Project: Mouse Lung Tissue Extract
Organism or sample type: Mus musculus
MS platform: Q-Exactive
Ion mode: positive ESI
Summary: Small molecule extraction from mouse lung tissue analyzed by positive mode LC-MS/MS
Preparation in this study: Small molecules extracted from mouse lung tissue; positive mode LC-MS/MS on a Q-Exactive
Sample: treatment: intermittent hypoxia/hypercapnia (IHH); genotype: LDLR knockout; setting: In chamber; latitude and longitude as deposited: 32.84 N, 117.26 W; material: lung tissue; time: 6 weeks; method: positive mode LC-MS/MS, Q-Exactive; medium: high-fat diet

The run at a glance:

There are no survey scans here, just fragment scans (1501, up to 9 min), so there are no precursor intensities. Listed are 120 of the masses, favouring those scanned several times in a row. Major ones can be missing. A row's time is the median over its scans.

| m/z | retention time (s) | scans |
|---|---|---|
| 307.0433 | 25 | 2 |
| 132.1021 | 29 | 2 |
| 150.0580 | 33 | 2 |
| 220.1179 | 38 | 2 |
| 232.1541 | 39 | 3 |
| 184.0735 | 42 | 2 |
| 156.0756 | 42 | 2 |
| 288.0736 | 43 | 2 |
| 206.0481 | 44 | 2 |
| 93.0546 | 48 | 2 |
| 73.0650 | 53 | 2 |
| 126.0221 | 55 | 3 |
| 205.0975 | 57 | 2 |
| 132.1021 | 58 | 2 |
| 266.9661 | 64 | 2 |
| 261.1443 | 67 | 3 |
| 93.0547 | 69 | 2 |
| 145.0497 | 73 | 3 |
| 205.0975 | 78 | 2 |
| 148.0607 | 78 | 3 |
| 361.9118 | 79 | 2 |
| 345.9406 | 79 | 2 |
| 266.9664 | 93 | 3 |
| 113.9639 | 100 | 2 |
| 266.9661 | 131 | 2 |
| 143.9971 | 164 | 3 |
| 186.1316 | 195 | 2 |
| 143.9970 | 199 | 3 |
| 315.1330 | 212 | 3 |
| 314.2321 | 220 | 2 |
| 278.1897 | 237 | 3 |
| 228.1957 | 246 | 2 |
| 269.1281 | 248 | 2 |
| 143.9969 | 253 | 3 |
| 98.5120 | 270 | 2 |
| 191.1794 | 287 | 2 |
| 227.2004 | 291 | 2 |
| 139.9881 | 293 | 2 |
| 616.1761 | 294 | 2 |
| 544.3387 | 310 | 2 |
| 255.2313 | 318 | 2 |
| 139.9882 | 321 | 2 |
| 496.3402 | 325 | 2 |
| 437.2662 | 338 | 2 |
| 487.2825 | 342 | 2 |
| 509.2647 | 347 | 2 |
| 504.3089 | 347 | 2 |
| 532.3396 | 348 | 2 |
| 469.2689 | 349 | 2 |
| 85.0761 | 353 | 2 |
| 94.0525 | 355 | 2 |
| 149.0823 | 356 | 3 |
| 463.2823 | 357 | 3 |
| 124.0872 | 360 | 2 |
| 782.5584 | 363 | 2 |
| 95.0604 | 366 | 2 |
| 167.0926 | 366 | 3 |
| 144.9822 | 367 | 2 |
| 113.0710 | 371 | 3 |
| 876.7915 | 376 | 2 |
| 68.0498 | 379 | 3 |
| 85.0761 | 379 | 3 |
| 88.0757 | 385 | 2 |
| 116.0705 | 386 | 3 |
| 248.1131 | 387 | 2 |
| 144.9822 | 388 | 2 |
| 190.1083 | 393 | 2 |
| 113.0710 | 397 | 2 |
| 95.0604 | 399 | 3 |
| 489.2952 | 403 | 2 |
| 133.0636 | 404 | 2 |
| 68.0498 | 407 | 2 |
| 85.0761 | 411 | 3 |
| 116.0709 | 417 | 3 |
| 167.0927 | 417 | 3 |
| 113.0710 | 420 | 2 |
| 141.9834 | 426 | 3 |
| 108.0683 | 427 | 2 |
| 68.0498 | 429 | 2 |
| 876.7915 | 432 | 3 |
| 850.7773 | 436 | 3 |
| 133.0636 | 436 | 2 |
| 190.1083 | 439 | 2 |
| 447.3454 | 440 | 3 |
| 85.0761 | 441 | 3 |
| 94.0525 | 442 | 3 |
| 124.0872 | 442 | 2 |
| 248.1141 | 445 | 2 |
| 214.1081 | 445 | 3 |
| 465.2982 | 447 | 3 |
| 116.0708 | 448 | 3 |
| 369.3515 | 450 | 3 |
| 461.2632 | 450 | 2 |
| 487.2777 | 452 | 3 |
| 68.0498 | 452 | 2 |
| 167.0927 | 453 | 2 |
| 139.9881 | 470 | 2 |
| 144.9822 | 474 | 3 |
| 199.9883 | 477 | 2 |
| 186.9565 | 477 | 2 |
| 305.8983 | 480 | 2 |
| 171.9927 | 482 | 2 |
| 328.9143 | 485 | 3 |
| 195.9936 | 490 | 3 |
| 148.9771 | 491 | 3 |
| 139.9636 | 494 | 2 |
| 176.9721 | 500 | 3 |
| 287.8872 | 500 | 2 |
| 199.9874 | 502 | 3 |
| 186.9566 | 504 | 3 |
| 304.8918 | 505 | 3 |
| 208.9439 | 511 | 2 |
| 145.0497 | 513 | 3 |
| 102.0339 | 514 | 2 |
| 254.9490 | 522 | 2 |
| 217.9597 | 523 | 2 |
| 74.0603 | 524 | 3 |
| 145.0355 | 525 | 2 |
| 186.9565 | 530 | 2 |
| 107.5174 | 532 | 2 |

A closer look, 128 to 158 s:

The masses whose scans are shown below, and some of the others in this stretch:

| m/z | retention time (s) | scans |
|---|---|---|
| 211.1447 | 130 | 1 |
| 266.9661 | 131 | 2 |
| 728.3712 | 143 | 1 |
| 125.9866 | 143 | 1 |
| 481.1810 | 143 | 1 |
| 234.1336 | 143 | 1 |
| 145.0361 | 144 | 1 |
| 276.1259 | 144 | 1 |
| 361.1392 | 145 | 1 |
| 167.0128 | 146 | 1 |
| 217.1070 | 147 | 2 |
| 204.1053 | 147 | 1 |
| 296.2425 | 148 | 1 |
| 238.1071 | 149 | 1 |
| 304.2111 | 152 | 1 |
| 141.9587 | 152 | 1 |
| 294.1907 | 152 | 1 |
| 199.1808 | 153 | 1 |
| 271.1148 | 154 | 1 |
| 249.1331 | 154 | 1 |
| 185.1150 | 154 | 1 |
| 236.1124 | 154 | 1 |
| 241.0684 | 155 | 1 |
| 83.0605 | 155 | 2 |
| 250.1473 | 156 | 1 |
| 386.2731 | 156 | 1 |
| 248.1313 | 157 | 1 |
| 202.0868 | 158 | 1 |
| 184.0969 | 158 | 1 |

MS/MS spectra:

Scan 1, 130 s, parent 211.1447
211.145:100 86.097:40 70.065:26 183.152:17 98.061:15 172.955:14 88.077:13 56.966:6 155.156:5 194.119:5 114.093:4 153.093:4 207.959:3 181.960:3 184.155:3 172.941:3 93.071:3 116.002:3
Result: Tentatively Cyclo(proline-leucine), CC(C)CC1NC(=O)C2CCCN2C1=O or a related isomer (C11H18N2O2, [M+H]+).
Assigned peaks:
211.145 C11H19N2O2+ precursor
194.119 C11H16NO2+
98.061 C5H8NO+
93.071 C7H9+
88.077 C4H10NO+
86.097 C5H12N+
70.065 C4H8N+

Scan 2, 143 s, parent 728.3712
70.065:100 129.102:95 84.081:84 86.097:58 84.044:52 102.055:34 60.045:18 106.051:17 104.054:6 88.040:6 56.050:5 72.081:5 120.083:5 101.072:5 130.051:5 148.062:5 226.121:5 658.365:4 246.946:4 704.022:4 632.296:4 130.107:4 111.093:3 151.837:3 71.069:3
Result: Fragments with one fitting formula: 102.055 C4H8NO2+, 101.072 C4H9N2O+, 88.040 C3H6NO2+, 86.097 C5H12N+, 84.081 C5H10N+, 84.044 C4H6NO+, 72.081 C4H10N+, 70.065 C4H8N+, 60.045 C2H6NO+, 56.050 C3H6N+. Often a marker: 86.097 (leucine or isoleucine immonium), 84.081 (lysine or pipecolate immonium), 84.044 (glutamate or glutamine fragment); isomers are possible.

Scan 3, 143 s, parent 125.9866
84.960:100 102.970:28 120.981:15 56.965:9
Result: Probably not a sample metabolite as such: calcium adduct ion, CaC3H4NO2+.

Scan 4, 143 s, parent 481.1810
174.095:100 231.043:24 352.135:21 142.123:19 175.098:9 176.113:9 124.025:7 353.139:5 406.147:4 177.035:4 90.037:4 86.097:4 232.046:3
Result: Likely formula C18H32N4O7S2 ([M+H]+, ion C18H33N4O7S2+).
Assigned peaks:
406.147 C16H28N3O5S2+
352.135 C13H26N3O4S2+
174.095 C8H16NOS+
142.123 C8H16NO+

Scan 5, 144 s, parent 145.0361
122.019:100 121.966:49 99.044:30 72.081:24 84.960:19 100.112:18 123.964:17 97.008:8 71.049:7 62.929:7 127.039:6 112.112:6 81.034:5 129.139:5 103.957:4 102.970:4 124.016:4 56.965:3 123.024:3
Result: No confident match or formula.

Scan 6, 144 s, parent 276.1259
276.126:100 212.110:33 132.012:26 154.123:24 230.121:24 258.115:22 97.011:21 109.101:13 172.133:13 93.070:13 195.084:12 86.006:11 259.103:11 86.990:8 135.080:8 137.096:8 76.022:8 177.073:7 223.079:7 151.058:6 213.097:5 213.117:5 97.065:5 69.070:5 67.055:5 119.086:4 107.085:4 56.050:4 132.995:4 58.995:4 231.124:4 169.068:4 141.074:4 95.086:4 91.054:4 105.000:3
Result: Tentatively 2-(7-carboxyheptyl)-1,3-thiazolidine-4-carboxylic acid, O=C(O)CCCCCCCC1NC(C(=O)O)CS1 (C12H21NO4S, [M+H]+).
Assigned peaks:
276.126 C12H22NO4S+ precursor
258.115 C12H20NO3S+
230.121 C11H20NO2S+
223.079 C12H15O2S+
212.110 C11H18NOS+
195.084 C11H15OS+
177.073 C11H13S+
172.133 C9H18NO2+
169.068 C9H13OS+
154.123 C9H16NO+
151.058 C9H11S+
141.074 C8H13S+
137.096 C9H13O+
135.080 C9H11O+
132.995 C4H5O3S+
132.012 C4H6NO2S+
119.086 C9H11+
109.101 C8H13+
107.085 C8H11+
105.000 C3H5O2S+
97.065 C6H9O+
97.011 C5H5S+
95.086 C7H11+
93.070 C7H9+
91.054 C7H7+
86.990 C3H3OS+
86.006 C3H4NS+
76.022 C2H6NS+
69.070 C5H9+
67.055 C5H7+
58.995 C2H3S+
56.050 C3H6N+
Structure candidates for C12H21NO4S [M+H]+, most likely first:
2-(7-carboxyheptyl)-1,3-thiazolidine-4-carboxylic acid, O=C(O)CCCCCCCC1NC(C(=O)O)CS1 (0.68)
none of these (0.32)

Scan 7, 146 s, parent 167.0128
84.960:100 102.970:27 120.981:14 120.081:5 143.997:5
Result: Likely inorganic or metal-containing ion.

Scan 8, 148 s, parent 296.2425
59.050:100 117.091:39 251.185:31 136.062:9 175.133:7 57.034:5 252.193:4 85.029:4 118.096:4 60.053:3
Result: Likely formula C14H30O5 ([M+NH4]+, ion C14H34NO5+).
Assigned peaks:
251.185 C12H27O5+
117.091 C6H13O2+
59.050 C3H7O+
57.034 C3H5O+
Structure candidates for C14H30O5 [M+NH4]+, most likely first:
CCOCC(C)OCC(C)OCC(C)OCC(C)O (0.27)
2-[2-[2-(2-ethoxypropoxy)propoxy]propoxy]propan-1-ol, CCOC(C)COC(C)COC(C)COC(C)CO (0.08)
CCOCCCOCCCOCCCOCCCO (in silico) (0.03)
none of these (0.62)

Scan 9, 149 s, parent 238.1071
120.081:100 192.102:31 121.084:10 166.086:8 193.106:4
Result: Tentatively N-lactoyl-phenylalanine, CC(O)C(=O)NC(Cc1ccccc1)C(=O)O (C12H15NO4, [M+H]+). Class: Carboxylic acids and derivatives.
Assigned peaks:
192.102 C11H14NO2+
166.086 C9H12NO2+
120.081 C8H10N+
Structure candidates for C12H15NO4 [M+H]+, most likely first:
N-lactoyl-phenylalanine, CC(O)C(=O)NC(Cc1ccccc1)C(=O)O (0.60)
3-hydroxypropionyl phenylalanine, O=C(CCO)NC(Cc1ccccc1)C(=O)O (0.07)
none of these (0.33)

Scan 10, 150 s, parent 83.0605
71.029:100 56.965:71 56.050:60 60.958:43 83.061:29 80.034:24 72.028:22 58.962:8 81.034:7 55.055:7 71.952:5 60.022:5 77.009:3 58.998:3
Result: Best ion formula, uncertain: C4H7N2+. This spectrum alone may not be enough to confirm it. Some main peaks are unassigned, so the spectrum may be mixed.

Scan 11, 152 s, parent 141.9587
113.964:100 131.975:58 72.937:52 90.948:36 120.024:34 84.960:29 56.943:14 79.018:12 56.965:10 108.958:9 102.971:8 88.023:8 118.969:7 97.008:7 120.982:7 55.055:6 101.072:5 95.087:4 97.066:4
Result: Likely inorganic or metal-containing ion.

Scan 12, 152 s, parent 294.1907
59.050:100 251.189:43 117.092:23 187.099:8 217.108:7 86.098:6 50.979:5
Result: Fragments with one fitting formula: 117.092 C6H13O2+, 86.098 C5H12N+, 59.050 C3H7O+.

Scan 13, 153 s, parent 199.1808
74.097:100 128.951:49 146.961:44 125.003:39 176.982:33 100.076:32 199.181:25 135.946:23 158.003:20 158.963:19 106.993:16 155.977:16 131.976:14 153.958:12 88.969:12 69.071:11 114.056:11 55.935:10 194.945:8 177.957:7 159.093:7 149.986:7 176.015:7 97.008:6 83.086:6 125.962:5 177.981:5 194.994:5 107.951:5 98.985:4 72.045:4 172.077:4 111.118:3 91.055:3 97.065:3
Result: Likely formula C11H22N2O ([M+H]+, ion C11H23N2O+). Some main peaks are unassigned, so the spectrum may be mixed.

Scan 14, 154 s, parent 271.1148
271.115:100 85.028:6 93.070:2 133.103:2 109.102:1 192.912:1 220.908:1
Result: Likely formula C11H20O6 ([M+Na]+, ion C11H20NaO6+). Another ion of the same compound would help confirm this.
Assigned peaks:
271.115 C11H20NaO6+ precursor
109.102 C8H13+
93.070 C7H9+
85.028 C4H5O2+

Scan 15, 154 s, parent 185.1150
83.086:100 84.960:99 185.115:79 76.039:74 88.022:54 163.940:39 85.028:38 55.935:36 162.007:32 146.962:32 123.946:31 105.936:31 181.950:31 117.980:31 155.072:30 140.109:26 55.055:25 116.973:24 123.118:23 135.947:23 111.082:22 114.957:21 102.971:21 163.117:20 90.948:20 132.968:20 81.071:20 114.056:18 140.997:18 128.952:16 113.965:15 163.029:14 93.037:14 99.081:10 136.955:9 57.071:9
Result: Fragments with one fitting formula: 111.082 C7H11O+, 57.071 C4H9+.

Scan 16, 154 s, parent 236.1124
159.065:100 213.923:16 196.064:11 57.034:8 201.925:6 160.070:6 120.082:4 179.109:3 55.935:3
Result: Likely triacetin, CC(=O)OCC(COC(C)=O)OC(C)=O (C9H14O6, [M+NH4]+).
Assigned peaks:
159.065 C7H11O4+
57.034 C3H5O+
Structure candidates for C9H14O6 [M+NH4]+, most likely first:
triacetin, CC(=O)OCC(COC(C)=O)OC(C)=O (0.74)
1,1-diacetyloxypropan-2-yl acetate, CC(=O)OC(C)C(OC(C)=O)OC(C)=O (0.09)
2,2-diacetyloxypropyl acetate, CC(=O)OCC(C)(OC(C)=O)OC(C)=O (0.04)
none of these (0.13)

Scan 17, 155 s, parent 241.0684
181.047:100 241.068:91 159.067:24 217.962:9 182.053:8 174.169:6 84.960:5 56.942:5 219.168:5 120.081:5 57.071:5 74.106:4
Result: Appears at about the same time as scan 16, and the two masses fit one molecule, C9H14O6, as [M+NH4]+ there and [M+Na]+ here. Likely triacetin, CC(=O)OCC(COC(C)=O)OC(C)=O (C9H14O6, [M+Na]+). This scan alone may not settle the call.
Assigned peaks:
241.068 C9H14NaO6+ precursor
181.047 C7H10NaO4+
57.071 C4H9+
Structure candidates for C9H14O6 [M+Na]+, most likely first:
triacetin, CC(=O)OCC(COC(C)=O)OC(C)=O (0.84)
none of these (0.16)

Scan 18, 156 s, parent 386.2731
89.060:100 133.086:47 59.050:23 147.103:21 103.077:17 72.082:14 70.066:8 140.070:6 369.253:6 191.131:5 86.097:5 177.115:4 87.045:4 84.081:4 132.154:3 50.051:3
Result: Likely formula C17H36O8 ([M+NH4]+, ion C17H40NO8+). This scan alone may not settle the call.
Assigned peaks:
133.086 C6H13O3+
103.077 C5H11O2+
89.060 C4H9O2+
59.050 C3H7O+

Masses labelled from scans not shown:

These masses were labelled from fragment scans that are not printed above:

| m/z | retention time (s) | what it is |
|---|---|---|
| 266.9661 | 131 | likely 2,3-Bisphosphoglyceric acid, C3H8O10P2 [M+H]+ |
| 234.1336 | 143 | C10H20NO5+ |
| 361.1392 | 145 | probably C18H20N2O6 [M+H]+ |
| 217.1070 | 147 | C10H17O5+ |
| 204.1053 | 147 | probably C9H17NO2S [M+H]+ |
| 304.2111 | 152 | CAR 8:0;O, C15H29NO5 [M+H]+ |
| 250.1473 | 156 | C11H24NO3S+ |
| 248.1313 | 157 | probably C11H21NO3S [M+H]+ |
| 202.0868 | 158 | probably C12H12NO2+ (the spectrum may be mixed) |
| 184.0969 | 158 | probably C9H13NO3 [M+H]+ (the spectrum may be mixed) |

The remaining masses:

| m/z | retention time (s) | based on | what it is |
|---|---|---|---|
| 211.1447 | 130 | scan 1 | tentatively Cyclo(proline-leucine) or an isomer, C11H18N2O2 [M+H]+ |
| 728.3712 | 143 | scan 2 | unknown |
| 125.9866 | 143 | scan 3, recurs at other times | probably a calcium adduct ion (perhaps background, or a peak's tail) |
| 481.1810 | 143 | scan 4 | probably C18H32N4O7S2 [M+H]+ |
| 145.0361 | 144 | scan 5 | unknown |
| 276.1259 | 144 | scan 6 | tentatively 2-(7-carboxyheptyl)-1,3-thiazolidine-4-carboxylic acid, C12H21NO4S [M+H]+ |
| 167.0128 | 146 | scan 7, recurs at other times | probably an inorganic or metal-containing ion (perhaps background, or a peak's tail) |
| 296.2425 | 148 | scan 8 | probably C14H30O5 [M+NH4]+ |
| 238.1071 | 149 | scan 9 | tentatively N-lactoyl-phenylalanine, C12H15NO4 [M+H]+ |
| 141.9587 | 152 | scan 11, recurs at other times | probably an inorganic or metal-containing ion (perhaps background, or a peak's tail) |
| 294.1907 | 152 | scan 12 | unknown |
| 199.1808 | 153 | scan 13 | probably C11H22N2O [M+H]+ (the spectrum may be mixed) |
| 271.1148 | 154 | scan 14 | probably C11H20O6 [M+Na]+ |
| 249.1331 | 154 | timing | probably [M+H]+ of the molecule that gives 271.1148 (C11H20O6) |
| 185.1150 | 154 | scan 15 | unknown |
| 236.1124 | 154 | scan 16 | likely triacetin, C9H14O6 [M+NH4]+ |
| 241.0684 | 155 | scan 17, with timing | probably [M+Na]+ of the molecule that gives 236.1124 (likely triacetin) |
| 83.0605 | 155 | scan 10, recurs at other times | tentatively C4H7N2+ (the spectrum may be mixed) (perhaps background, or a peak's tail) |
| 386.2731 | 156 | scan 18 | probably C17H36O8 [M+NH4]+ |

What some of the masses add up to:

- At 154 s, 2 masses probably come from one molecule, C11H20O6: 271.1148 [M+Na]+ and 249.1331 [M+H]+.
- At 154 s, 2 masses probably come from one molecule, likely triacetin (C9H14O6): 236.1124 [M+NH4]+ and 241.0684 [M+Na]+.